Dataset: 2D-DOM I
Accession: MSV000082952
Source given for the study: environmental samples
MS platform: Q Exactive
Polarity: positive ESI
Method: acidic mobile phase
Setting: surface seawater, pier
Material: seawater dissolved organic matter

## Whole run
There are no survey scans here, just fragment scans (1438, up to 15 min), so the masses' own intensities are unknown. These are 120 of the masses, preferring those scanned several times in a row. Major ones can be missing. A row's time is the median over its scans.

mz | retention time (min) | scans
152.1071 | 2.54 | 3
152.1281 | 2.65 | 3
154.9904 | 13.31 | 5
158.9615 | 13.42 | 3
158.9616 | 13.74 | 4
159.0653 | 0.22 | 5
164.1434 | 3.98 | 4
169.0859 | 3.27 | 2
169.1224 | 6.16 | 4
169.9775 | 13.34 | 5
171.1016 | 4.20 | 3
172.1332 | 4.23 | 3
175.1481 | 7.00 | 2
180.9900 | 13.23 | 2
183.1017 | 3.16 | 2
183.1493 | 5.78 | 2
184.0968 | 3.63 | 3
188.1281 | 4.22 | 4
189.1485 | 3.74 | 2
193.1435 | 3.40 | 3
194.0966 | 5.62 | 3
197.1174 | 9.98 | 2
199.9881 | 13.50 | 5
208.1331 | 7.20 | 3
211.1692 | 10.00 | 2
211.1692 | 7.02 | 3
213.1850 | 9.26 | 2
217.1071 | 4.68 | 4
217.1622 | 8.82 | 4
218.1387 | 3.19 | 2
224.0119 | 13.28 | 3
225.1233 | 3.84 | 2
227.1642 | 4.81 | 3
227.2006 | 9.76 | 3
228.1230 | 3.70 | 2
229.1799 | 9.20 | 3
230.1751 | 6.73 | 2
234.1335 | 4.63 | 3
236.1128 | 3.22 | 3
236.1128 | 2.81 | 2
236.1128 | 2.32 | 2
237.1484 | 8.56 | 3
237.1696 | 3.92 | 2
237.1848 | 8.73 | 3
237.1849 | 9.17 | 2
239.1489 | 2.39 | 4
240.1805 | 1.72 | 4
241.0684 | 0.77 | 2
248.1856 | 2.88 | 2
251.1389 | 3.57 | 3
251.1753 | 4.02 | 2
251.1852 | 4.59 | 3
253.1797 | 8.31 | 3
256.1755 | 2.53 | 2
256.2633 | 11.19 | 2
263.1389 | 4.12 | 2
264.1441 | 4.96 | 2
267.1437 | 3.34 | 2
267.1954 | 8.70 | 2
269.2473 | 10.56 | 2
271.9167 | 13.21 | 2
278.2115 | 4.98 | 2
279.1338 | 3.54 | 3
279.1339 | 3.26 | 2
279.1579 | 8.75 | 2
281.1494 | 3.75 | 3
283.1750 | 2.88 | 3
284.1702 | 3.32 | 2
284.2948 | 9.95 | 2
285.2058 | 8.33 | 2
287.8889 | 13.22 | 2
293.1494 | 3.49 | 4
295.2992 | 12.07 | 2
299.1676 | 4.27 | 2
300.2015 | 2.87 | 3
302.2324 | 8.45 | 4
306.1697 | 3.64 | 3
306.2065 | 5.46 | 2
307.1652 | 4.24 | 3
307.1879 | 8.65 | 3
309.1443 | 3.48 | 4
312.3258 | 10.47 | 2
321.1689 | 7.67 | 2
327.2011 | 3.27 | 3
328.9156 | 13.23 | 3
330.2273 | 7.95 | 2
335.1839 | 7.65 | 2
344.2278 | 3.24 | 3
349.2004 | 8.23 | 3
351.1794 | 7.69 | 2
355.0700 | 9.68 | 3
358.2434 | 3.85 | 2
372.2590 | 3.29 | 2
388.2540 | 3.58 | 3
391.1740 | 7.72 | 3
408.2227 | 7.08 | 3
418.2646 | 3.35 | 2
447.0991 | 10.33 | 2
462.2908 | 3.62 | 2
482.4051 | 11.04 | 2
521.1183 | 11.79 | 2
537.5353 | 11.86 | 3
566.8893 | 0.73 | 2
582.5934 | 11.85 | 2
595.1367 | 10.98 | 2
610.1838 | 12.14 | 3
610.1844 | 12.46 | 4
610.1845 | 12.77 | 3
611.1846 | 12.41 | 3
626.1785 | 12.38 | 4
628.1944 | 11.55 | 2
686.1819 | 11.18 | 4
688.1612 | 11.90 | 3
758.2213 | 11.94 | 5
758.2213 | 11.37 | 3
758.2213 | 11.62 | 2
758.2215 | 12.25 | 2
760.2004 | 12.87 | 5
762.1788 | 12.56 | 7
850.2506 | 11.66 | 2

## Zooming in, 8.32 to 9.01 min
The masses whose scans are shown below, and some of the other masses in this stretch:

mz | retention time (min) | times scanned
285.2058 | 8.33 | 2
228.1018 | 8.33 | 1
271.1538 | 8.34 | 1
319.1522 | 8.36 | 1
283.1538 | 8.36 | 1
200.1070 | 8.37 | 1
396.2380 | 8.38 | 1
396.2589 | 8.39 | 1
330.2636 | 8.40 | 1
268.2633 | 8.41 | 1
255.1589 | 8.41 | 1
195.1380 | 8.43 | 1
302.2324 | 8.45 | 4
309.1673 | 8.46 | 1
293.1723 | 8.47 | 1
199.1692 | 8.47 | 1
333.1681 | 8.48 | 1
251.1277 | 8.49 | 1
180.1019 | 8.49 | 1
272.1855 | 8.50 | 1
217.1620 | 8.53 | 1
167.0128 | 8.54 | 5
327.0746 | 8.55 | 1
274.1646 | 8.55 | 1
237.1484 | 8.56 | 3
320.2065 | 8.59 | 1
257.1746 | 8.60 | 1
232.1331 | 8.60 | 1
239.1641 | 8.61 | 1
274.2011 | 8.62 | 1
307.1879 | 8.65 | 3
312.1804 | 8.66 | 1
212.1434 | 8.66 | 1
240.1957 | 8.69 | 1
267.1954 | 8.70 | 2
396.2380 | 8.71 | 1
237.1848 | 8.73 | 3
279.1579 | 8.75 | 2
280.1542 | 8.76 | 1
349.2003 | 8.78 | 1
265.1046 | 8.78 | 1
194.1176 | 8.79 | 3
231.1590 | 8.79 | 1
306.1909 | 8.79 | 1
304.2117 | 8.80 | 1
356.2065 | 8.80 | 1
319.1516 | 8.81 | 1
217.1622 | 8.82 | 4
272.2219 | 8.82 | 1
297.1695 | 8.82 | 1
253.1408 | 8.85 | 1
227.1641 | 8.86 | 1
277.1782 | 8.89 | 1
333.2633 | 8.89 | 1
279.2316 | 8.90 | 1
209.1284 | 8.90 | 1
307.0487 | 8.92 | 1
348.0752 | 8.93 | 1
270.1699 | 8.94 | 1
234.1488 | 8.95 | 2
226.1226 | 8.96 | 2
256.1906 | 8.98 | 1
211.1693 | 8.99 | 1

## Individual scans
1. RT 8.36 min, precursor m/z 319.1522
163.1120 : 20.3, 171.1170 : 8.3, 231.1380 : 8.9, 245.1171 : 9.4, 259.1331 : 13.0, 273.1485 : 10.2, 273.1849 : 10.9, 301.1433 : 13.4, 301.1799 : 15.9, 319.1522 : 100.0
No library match. No formula scored well. Precursor loses H2O to 301.1433, CH2O2 to 273.1485. Low-mass fragments fit 163.1120 C11H15O+.

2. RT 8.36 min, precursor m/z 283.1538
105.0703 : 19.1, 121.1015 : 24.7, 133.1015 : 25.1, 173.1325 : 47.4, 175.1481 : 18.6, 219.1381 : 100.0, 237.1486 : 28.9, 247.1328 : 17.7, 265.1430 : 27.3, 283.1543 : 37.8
Ion formula C15H23O5+; adduct and structure open.
Peak assignments: 105.0703 C8H9+ (loss of C7H14O5); 121.1015 C9H13+ (loss of C6H10O5); 133.1015 C10H13+ (loss of C5H10O5); 173.1325 C13H17+ (loss of C2H6O5); 175.1481 C13H19+ (loss of C2H4O5); 219.1381 C14H19O2+ (loss of CH2O2 + H2O); 237.1486 C14H21O3+ (loss of CH2O2); 247.1328 C15H19O3+ (loss of 2 H2O); 265.1430 C15H21O4+ (loss of H2O); 283.1543 C15H23O5+ precursor

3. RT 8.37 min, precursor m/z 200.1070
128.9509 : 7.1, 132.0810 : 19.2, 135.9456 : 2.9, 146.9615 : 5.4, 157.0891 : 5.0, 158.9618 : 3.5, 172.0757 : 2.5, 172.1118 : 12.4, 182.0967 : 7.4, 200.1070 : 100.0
Ion formula C13H14NO+; adduct and structure open. May be an in-source fragment.
Peak assignments: 132.0810 C9H10N+ (loss of C4H4O); 157.0891 C11H11N+•; 172.0757 C11H10NO+ (loss of C2H4); 172.1118 C12H14N+ (loss of CO); 182.0967 C13H12N+ (loss of H2O); 200.1070 C13H14NO+ precursor

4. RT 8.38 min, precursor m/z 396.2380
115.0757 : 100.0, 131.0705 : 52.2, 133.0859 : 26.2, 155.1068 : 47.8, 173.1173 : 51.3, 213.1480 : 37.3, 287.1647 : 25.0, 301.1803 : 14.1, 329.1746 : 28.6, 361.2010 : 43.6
Ion C21H34NO6+, likely [M+NH4]+ of C21H30O6; structure open.
Peak assignments: 115.0757 C6H11O2+; 131.0705 C6H11O3+; 155.1068 C9H15O2+; 173.1173 C9H17O3+; 213.1480 C12H21O3+ (loss of C9H13NO3); 287.1647 C18H23O3+; 301.1803 C19H25O3+; 329.1746 C20H25O4+; 361.2010 C21H29O5+ (loss of H2O + NH3)
Structure candidates for C21H30O6 [M+NH4]+, most likely first: 0.29 Nigakilactone a, COC1=CC(C)C2CC3OC(=O)CC4C(C)C(O)C(O)C(C2(C)C1=O)C34C; 0.04 COC1C(=O)C2C3(C)C(CC4C(C)CC(=O)C(O)C42C)OC(=O)CC3C1C; 0.67 none of these

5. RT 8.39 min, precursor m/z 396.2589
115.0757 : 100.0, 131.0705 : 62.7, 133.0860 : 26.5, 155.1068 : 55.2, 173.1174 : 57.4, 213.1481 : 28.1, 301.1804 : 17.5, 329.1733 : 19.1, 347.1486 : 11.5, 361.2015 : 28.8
Best ion formula, uncertain: C18H38NO8+.
Peak assignments: 115.0757 C6H11O2+; 131.0705 C6H11O3+; 133.0860 C6H13O3+; 155.1068 C9H15O2+; 173.1174 C9H17O3+; 213.1481 C12H21O3+

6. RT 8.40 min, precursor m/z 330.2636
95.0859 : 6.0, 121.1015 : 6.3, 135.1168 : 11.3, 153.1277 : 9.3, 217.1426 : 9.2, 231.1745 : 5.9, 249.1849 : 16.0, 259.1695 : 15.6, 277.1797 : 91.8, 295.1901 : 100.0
Best ion formula, uncertain: C18H36NO4+. This spectrum alone may not be enough to confirm it. Some main peaks are unassigned, so the spectrum may be mixed.

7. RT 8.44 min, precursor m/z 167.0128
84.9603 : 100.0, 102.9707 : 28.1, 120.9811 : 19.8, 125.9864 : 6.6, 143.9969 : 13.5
Reads as inorganic or metal-containing ion.

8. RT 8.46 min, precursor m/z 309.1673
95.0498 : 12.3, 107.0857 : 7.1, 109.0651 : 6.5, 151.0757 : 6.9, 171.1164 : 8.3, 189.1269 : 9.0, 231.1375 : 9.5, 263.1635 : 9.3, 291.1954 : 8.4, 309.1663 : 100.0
Best ion formula, uncertain: C15H26NaO5+.
Peak assignments: 95.0498 C6H7O+; 107.0857 C8H11+; 109.0651 C7H9O+; 151.0757 C9H11O2+; 171.1164 C13H15+; 189.1269 C13H17O+; 231.1375 C15H19O2+; 309.1663 C15H26NaO5+ precursor

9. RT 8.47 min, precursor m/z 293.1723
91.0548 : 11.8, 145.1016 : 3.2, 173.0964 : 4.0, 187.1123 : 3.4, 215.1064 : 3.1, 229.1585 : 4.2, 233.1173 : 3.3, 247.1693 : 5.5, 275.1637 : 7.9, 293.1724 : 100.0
Best ion formula, uncertain: C15H26NaO4+.
Peak assignments: 91.0548 C7H7+; 145.1016 C11H13+; 173.0964 C12H13O+; 187.1123 C13H15O+; 293.1724 C15H26NaO4+ precursor

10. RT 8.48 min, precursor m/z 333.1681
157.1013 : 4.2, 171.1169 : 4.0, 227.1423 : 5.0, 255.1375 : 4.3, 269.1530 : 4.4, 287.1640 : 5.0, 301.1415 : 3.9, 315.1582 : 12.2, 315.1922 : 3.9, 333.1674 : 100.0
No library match. No formula scored well. Precursor loses H2O to 315.1582, CH2O2 to 287.1640, CH2O2 + H2O to 269.1530, C6H10O5 to 171.1169. Low-mass fragments fit 171.1169 C13H15+, 157.1013 C12H13+.

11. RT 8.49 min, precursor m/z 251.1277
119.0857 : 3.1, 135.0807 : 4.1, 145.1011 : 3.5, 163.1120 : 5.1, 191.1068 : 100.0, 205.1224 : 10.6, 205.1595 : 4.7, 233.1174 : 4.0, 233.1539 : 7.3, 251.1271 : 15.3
Ion C14H19O4+, likely [M+H]+ of C14H18O4; structure open.
Peak assignments: 135.0807 C9H11O+ (loss of C5H8O3); 163.1120 C11H15O+ (loss of C3H4O3); 191.1068 C12H15O2+ (loss of C2H4O2); 205.1224 C13H17O2+ (loss of CH2O2); 251.1271 C14H19O4+ precursor

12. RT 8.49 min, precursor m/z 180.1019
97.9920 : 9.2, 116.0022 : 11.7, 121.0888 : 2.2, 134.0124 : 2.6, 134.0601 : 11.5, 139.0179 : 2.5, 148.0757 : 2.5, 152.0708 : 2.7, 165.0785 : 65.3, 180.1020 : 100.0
[M+H]+ of C10H13NO2; best candidate, uncertain: ethyl 4-(methylamino)benzoate, CCOC(=O)c1ccc(NC)cc1. Class: Benzene and substituted derivatives.
Peak assignments: 134.0601 C8H8NO+ (loss of C2H6O); 152.0708 C8H10NO2+ (loss of C2H4); 165.0785 C9H11NO2+•; 180.1020 C10H14NO2+ precursor
Structure candidates for C10H13NO2 [M+H]+, most likely first: 0.59 ethyl 4-(methylamino)benzoate, CCOC(=O)c1ccc(NC)cc1; 0.04 methyl 4-(dimethylamino)benzoate, COC(=O)c1ccc(N(C)C)cc1; 0.37 none of these

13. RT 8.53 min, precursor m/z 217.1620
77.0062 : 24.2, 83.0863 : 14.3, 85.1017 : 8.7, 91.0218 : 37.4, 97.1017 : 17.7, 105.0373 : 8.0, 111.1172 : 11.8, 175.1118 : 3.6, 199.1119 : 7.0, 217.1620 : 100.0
Ion C12H25OS+, likely [M+H]+ of C12H24OS; structure open. A better scan would help confirm this.
Peak assignments: 77.0062 C2H5OS+ (loss of C10H20); 83.0863 C6H11+ (loss of C6H14OS); 85.1017 C6H13+ (loss of C6H12OS); 91.0218 C3H7OS+ (loss of C9H18); 97.1017 C7H13+ (loss of C5H12OS); 105.0373 C4H9OS+ (loss of C8H16); 111.1172 C8H15+ (loss of C4H10OS); 217.1620 C12H25OS+ precursor

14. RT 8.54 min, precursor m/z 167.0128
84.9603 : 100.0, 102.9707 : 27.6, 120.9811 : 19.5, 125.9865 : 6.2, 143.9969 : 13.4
Reads as inorganic or metal-containing ion.

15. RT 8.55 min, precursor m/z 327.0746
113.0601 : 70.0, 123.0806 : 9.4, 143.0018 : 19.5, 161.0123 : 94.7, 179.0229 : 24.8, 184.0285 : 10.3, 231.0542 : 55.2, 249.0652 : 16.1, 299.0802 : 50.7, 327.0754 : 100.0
Reads as metal adduct ion.

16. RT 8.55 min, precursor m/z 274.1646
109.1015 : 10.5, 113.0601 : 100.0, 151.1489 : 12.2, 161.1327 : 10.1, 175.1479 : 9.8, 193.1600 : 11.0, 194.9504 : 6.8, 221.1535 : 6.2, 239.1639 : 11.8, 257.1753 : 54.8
Best ion formula, uncertain: C13H24NO5+. A better scan would help confirm this.
Peak assignments: 109.1015 C8H13+ (loss of C5H11NO5); 113.0601 C6H9O2+ (loss of C7H15NO3); 151.1489 C11H19+ (loss of C2H5NO5); 161.1327 C12H17+

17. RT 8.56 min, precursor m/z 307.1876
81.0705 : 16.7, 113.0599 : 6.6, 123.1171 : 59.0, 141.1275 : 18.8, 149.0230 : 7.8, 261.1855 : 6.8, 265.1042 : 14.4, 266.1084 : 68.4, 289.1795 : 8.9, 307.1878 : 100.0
Ion formula C16H28NaO4+; adduct and structure open. Another ion of the same compound would help confirm this.

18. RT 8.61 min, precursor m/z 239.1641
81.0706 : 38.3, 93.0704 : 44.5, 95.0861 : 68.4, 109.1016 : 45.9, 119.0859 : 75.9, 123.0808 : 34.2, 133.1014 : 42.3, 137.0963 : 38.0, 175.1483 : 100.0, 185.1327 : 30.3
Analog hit: Brassylic acid | O=C(O)CCCCCCCCCCCC(=O)O | [M+H-H2O]+ | delta +12.0000 | +C. That gives C14H23O3+. The formula is firmer than the structure.
Peak assignments: 81.0706 C6H9+ (loss of C8H14O3); 93.0704 C7H9+ (loss of C7H14O3); 95.0861 C7H11+ (loss of C7H12O3); 109.1016 C8H13+ (loss of C6H10O3); 119.0859 C9H11+ (loss of C5H12O3); 123.0808 C8H11O+ (loss of C6H12O2); 133.1014 C10H13+ (loss of C4H10O3); 137.0963 C9H13O+ (loss of C5H10O2); 175.1483 C13H19+ (loss of CH2O2 + H2O); 185.1327 C14H17+ (loss of 3 H2O)

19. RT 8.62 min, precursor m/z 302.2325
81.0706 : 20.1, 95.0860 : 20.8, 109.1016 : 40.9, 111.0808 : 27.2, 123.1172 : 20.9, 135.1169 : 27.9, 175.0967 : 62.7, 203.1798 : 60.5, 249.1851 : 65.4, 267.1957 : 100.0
Ion C16H32NO4+, likely [M+NH4]+ of C16H28O4; structure open.
Peak assignments: 81.0706 C6H9+; 95.0860 C7H11+; 109.1016 C8H13+ (loss of C8H19NO4); 111.0808 C7H11O+ (loss of C9H21NO3); 123.1172 C9H15+ (loss of C7H17NO4); 135.1169 C10H15+; 175.0967 C8H15O4+ (loss of C8H17N); 203.1798 C15H23+; 249.1851 C16H25O2+ (loss of 2 H2O + NH3); 267.1957 C16H27O3+ (loss of H2O + NH3)

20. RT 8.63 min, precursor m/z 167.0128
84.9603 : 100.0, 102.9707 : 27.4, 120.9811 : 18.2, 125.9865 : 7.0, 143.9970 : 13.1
Reads as inorganic or metal-containing ion.

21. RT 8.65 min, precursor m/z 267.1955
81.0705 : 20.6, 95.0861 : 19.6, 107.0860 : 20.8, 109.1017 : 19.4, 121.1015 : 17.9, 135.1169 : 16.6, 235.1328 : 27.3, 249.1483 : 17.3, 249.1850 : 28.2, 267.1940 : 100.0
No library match. No formula scored well. Precursor loses H2O to 249.1850. Low-mass fragments fit 135.1169 C10H15+, 121.1015 C9H13+, 109.1017 C8H13+, 107.0860 C8H11+, 95.0861 C7H11+, 81.0705 C6H9+.

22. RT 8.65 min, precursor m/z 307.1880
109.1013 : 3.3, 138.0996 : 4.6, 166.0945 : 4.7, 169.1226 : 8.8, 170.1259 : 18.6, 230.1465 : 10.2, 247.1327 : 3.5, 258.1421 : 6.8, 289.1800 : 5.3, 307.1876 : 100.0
Ion formula C16H28NaO4+; adduct and structure open. Another ion of the same compound would help confirm this.

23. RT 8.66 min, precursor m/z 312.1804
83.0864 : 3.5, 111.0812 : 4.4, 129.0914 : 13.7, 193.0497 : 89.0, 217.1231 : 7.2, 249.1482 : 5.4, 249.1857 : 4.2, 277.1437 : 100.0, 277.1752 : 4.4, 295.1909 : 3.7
Ion C16H26NO5+, likely [M+NH4]+ of C16H22O5; structure open.
Peak assignments: 111.0812 C7H11O+; 129.0914 C7H13O2+ (loss of C9H13NO3); 217.1231 C14H17O2+; 249.1482 C15H21O3+ (loss of CH5NO2); 277.1437 C16H21O4+ (loss of H2O + NH3)

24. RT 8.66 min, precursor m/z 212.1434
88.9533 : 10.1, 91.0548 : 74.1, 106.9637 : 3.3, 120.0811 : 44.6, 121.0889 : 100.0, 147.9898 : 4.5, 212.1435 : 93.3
Ion C15H18N+, likely [M+H]+ of C15H17N; structure open. Class: Benzene and substituted derivatives.
Peak assignments: 91.0548 C7H7+ (loss of C8H11N); 120.0811 C8H10N+ (loss of C7H8); 121.0889 C8H11N+•; 212.1435 C15H18N+ precursor
Structure candidates, most likely first: 0.08 N-benzyl-N-ethylaniline, CCN(Cc1ccccc1)c1ccccc1 as [M+H]+; 0.04 benzyl-dimethyl-phenylazanium, C[N+](C)(Cc1ccccc1)c1ccccc1 as [M]+; 0.88 none of these

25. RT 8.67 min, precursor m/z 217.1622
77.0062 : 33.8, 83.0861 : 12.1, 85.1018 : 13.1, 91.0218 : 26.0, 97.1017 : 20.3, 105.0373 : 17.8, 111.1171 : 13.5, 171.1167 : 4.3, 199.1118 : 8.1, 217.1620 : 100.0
Ion C12H25OS+, likely [M+H]+ of C12H24OS; structure open. A better scan would help confirm this.
Peak assignments: 77.0062 C2H5OS+ (loss of C10H20); 83.0861 C6H11+ (loss of C6H14OS); 85.1018 C6H13+ (loss of C6H12OS); 91.0218 C3H7OS+ (loss of C9H18); 97.1017 C7H13+ (loss of C5H12OS); 105.0373 C4H9OS+ (loss of C8H16); 111.1171 C8H15+ (loss of C4H10OS); 217.1620 C12H25OS+ precursor

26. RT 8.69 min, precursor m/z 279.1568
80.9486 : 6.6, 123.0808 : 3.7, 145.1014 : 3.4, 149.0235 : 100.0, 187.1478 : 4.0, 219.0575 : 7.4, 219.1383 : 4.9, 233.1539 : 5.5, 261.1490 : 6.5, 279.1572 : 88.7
Ion formula C14H24NaO4+; adduct and structure open. Another ion of the same compound would help confirm this.

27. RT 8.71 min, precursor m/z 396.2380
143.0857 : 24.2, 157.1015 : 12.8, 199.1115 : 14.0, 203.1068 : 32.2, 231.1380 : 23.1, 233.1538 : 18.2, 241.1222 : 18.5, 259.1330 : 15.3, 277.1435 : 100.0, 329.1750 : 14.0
Ion C21H34NO6+, likely [M+NH4]+ of C21H30O6; structure open.
Peak assignments: 143.0857 C11H11+; 157.1015 C12H13+; 199.1115 C14H15O+; 203.1068 C13H15O2+ (loss of C8H19NO4); 231.1380 C15H19O2+ (loss of C6H15NO4); 233.1538 C15H21O2+ (loss of C6H13NO4); 277.1435 C16H21O4+ (loss of C5H13NO2); 329.1750 C20H25O4+

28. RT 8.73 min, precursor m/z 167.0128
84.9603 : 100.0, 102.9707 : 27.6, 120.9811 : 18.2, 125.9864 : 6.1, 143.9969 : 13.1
Reads as inorganic or metal-containing ion.

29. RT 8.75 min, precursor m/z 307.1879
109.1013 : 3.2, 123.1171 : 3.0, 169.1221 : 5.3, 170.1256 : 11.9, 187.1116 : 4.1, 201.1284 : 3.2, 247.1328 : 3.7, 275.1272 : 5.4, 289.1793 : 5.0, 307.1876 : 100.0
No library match. No formula scored well. Precursor loses H2O to 289.1793. Low-mass fragments fit 123.1171 C9H15+, 109.1013 C8H13+.

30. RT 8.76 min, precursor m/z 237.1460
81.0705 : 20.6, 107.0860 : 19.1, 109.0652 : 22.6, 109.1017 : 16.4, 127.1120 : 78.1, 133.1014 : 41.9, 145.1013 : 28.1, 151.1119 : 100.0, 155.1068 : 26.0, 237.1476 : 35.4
Best ion formula, uncertain: C12H22NaO3+. This spectrum alone may not be enough to confirm it.
Peak assignments: 81.0705 C6H9+ (loss of C6H13NaO3); 107.0860 C8H11+; 109.0652 C7H9O+; 109.1017 C8H13+ (loss of C4H9NaO3); 127.1120 C8H15O+ (loss of C4H7NaO2); 133.1014 C10H13+; 145.1013 C11H13+; 151.1119 C10H15O+; 155.1068 C9H15O2+ (loss of C3H7NaO); 237.1476 C12H22NaO3+ precursor

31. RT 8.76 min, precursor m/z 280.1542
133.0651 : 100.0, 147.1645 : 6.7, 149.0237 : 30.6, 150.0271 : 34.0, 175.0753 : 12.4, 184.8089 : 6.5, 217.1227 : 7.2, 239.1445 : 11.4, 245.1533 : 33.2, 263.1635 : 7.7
Ion formula C15H22NO4+; adduct and structure open. A better scan would help confirm this.
Peak assignments: 133.0651 C9H9O+ (loss of C6H13NO3); 149.0237 C8H5O3+ (loss of C7H17NO); 175.0753 C11H11O2+ (loss of C4H11NO2); 217.1227 C14H17O2+ (loss of CH5NO2)

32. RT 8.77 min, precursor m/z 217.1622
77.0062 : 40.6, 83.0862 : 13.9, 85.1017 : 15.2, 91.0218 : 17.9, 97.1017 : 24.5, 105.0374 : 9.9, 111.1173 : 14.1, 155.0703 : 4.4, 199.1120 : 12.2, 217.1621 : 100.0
Ion C12H25OS+, likely [M+H]+ of C12H24OS; structure open. A better scan would help confirm this.
Peak assignments: 77.0062 C2H5OS+ (loss of C10H20); 83.0862 C6H11+ (loss of C6H14OS); 85.1017 C6H13+ (loss of C6H12OS); 91.0218 C3H7OS+ (loss of C9H18); 97.1017 C7H13+ (loss of C5H12OS); 105.0374 C4H9OS+ (loss of C8H16); 111.1173 C8H15+ (loss of C4H10OS); 217.1621 C12H25OS+ precursor

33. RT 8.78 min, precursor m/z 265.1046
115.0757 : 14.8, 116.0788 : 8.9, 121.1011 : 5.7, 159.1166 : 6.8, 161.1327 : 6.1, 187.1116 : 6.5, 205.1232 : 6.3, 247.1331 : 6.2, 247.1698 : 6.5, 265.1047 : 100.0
Best ion formula, uncertain: C12H18NaO5+. A better scan would help confirm this.

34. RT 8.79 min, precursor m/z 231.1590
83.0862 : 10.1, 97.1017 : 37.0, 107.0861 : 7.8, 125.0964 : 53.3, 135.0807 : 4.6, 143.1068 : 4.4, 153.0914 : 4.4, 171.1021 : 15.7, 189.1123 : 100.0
Ion C12H23O4+, likely [M+H]+ of C12H22O4; structure open. Class: Fatty Acyls.
Peak assignments: 83.0862 C6H11+ (loss of C6H12O4); 97.1017 C7H13+ (loss of C5H10O4); 107.0861 C8H11+; 125.0964 C8H13O+ (loss of C4H10O3); 135.0807 C9H11O+; 143.1068 C8H15O2+ (loss of C4H8O2); 153.0914 C9H13O2+; 171.1021 C9H15O3+ (loss of C3H8O); 189.1123 C9H17O4+ (loss of C3H6)
Structure candidates for C12H22O4 [M+H]+, most likely first: 0.06 9-oxo-9-propan-2-yloxynonanoic acid, CC(C)OC(=O)CCCCCCCC(=O)O (in silico); 0.05 9-oxo-9-propoxynonanoic acid, CCCOC(=O)CCCCCCCC(=O)O (in silico); 0.89 none of these

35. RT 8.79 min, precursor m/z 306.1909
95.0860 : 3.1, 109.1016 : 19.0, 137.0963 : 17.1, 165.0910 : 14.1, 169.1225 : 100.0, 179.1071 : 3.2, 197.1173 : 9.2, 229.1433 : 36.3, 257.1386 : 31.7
Ion C14H28NO6+, likely [M+NH4]+ of C14H24O6; structure open. Class: Fatty Acyls.
Peak assignments: 109.1016 C8H13+ (loss of C6H15NO6); 137.0963 C9H13O+; 165.0910 C10H13O2+; 169.1225 C10H17O2+ (loss of C4H11NO4); 197.1173 C11H17O3+; 229.1433 C12H21O4+ (loss of C2H7NO2); 257.1386 C13H21O5+

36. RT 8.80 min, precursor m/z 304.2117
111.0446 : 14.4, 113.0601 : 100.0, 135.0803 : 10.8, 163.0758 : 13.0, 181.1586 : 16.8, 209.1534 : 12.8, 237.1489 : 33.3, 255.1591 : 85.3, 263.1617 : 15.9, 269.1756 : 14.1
Ion C15H30NO5+, likely [M+NH4]+ of C15H26O5; structure open.
Peak assignments: 111.0446 C6H7O2+; 113.0601 C6H9O2+ (loss of C9H21NO3); 135.0803 C9H11O+; 163.0758 C10H11O2+; 181.1586 C12H21O+ (loss of C3H9NO4); 209.1534 C13H21O2+; 237.1489 C14H21O3+; 255.1591 C14H23O4+; 269.1756 C15H25O4+ (loss of H2O + NH3)

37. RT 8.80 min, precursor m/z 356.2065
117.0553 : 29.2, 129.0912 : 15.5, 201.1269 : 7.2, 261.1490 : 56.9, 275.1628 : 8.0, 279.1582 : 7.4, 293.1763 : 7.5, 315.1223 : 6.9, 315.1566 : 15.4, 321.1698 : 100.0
Ion formula C18H30NO6+; adduct and structure open.
Peak assignments: 117.0553 C5H9O3+; 129.0912 C7H13O2+; 261.1490 C16H21O3+; 293.1763 C17H25O4+ (loss of CH5NO2); 321.1698 C18H25O5+ (loss of H2O + NH3)

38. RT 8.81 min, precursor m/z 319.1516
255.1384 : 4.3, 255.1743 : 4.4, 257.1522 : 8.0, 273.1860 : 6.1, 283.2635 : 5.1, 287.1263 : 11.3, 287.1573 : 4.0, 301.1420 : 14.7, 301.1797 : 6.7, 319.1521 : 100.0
Best ion formula, uncertain: C16H24NaO5+.
Peak assignments: 257.1522 C15H22NaO2+ (loss of CH2O3); 287.1263 C15H20NaO4+ (loss of CH4O); 301.1420 C16H22NaO4+ (loss of H2O); 319.1521 C16H24NaO5+ precursor

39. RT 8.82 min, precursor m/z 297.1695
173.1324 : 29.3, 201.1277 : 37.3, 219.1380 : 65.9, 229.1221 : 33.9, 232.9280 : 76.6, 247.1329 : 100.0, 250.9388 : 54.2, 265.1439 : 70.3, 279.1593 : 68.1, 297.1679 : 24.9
Ion C16H25O5+, likely [M+H]+ of C16H24O5; structure open.
Peak assignments: 173.1324 C13H17+ (loss of C3H8O5); 201.1277 C14H17O+; 219.1380 C14H19O2+ (loss of C2H6O3); 229.1221 C15H17O2+; 247.1329 C15H19O3+; 265.1439 C15H21O4+ (loss of CH4O); 279.1593 C16H23O4+ (loss of H2O); 297.1679 C16H25O5+ precursor

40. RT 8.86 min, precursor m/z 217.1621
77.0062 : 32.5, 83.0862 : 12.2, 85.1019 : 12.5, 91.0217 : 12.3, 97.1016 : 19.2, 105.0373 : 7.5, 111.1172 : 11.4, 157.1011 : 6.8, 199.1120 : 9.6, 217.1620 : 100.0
Ion C12H25OS+, likely [M+H]+ of C12H24OS; structure open. A better scan would help confirm this.
Peak assignments: 77.0062 C2H5OS+ (loss of C10H20); 83.0862 C6H11+ (loss of C6H14OS); 85.1019 C6H13+ (loss of C6H12OS); 91.0217 C3H7OS+ (loss of C9H18); 97.1016 C7H13+ (loss of C5H12OS); 105.0373 C4H9OS+ (loss of C8H16); 111.1172 C8H15+ (loss of C4H10OS); 217.1620 C12H25OS+ precursor

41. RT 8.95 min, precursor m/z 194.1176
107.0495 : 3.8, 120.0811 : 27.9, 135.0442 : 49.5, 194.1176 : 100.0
Ion formula C11H16NO2+; adduct and structure open. A better scan would help confirm this.
Peak assignments: 107.0495 C7H7O+ (loss of C4H9NO); 120.0811 C8H10N+ (loss of C3H6O2); 135.0442 C8H7O2+ (loss of C3H9N); 194.1176 C11H16NO2+ precursor

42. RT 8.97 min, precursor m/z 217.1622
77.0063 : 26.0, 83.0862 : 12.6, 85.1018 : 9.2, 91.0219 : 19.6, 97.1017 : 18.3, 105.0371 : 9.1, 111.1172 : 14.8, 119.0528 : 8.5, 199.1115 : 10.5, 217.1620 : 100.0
Ion C12H25OS+, likely [M+H]+ of C12H24OS; structure open. A better scan would help confirm this.
Peak assignments: 77.0063 C2H5OS+ (loss of C10H20); 83.0862 C6H11+ (loss of C6H14OS); 85.1018 C6H13+ (loss of C6H12OS); 91.0219 C3H7OS+ (loss of C9H18); 97.1017 C7H13+ (loss of C5H12OS); 105.0371 C4H9OS+ (loss of C8H16); 111.1172 C8H15+ (loss of C4H10OS); 119.0528 C5H11OS+ (loss of C7H14); 217.1620 C12H25OS+ precursor

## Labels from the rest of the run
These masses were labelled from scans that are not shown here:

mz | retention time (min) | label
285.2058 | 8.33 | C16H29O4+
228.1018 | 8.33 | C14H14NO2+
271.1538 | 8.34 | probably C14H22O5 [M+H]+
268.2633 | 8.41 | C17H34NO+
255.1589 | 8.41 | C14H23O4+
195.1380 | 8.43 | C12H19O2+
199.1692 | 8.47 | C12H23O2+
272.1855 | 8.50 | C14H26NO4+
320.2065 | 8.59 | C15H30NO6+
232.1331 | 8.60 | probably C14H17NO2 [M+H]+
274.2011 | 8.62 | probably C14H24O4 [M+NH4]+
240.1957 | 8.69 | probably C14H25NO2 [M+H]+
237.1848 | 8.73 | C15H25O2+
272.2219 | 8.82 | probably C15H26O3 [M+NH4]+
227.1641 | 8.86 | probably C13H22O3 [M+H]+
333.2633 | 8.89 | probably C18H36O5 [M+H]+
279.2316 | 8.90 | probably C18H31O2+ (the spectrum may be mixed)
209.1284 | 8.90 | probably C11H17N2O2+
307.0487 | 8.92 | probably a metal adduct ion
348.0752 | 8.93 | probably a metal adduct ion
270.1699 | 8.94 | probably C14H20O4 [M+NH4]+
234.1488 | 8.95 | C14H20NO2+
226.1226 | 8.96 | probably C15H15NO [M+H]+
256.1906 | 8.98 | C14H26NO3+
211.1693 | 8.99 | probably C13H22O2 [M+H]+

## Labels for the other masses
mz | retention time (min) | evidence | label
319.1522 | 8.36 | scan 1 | unknown
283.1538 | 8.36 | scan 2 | C15H23O5+
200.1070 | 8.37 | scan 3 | probably C13H14NO+
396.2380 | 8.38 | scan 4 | probably C21H30O6 [M+NH4]+
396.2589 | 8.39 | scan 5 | tentatively C18H38NO8+
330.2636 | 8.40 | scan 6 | tentatively C18H36NO4+ (the spectrum may be mixed)
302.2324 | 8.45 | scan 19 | probably C16H28O4 [M+NH4]+
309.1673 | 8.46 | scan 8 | tentatively C15H26NaO5+
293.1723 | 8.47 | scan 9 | tentatively C15H26NaO4+
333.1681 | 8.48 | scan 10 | unknown
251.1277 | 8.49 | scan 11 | probably C14H18O4 [M+H]+
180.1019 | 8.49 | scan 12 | tentatively ethyl 4-(methylamino)benzoate, C10H13NO2 [M+H]+
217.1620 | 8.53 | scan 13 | probably C12H24OS [M+H]+
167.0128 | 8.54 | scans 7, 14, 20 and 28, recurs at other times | probably an inorganic or metal-containing ion (perhaps background, or a peak's tail)
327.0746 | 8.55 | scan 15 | probably a metal adduct ion
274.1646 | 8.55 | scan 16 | tentatively C13H24NO5+
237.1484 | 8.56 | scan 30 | tentatively C12H22NaO3+
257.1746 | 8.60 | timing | probably [M+H]+ of the molecule that gives 274.2011 (C14H24O4)
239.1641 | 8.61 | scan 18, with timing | probably [M+H-H2O]+ of the molecule that gives 274.2011 (C14H24O4)
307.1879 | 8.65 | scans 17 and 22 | probably C16H28NaO4+
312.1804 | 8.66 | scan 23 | probably C16H22O5 [M+NH4]+
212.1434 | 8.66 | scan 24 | probably C15H17N [M+H]+
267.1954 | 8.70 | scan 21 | unknown
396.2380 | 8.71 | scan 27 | probably C21H30O6 [M+NH4]+
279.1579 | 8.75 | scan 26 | probably C14H24NaO4+
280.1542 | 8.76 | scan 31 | probably C15H22NO4+
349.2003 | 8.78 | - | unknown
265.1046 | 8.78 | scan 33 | tentatively C12H18NaO5+
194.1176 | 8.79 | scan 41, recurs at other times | probably C11H16NO2+ (perhaps background, or a peak's tail)
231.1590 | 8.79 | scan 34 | probably C12H22O4 [M+H]+
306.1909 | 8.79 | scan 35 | probably C14H24O6 [M+NH4]+
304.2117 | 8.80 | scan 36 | probably C15H26O5 [M+NH4]+
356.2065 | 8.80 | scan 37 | C18H30NO6+
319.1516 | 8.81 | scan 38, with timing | probably [M+Na]+ of the molecule that gives 297.1695 (C16H24O5)
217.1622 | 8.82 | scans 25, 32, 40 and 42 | probably C12H24OS [M+H]+
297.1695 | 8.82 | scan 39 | probably C16H24O5 [M+H]+
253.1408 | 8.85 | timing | probably [M+Na]+ of the molecule that gives 231.1590 (C12H22O4)
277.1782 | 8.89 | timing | probably [M+Na]+ of the molecule that gives 272.2219 (C15H26O3)

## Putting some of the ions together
- At 8.62 min, 3 masses probably come from one molecule, C14H24O4: 274.2011 [M+NH4]+, 257.1746 [M+H]+ and 239.1641 [M+H-H2O]+.
- At 8.79 min, 2 masses probably come from one molecule, C12H22O4: 231.1590 [M+H]+ and 253.1408 [M+Na]+.
- At 8.82 min, 2 masses probably come from one molecule, C15H26O3: 272.2219 [M+NH4]+ and 277.1782 [M+Na]+.
- At 8.82 min, 2 masses probably come from one molecule, C16H24O5: 297.1695 [M+H]+ and 319.1516 [M+Na]+.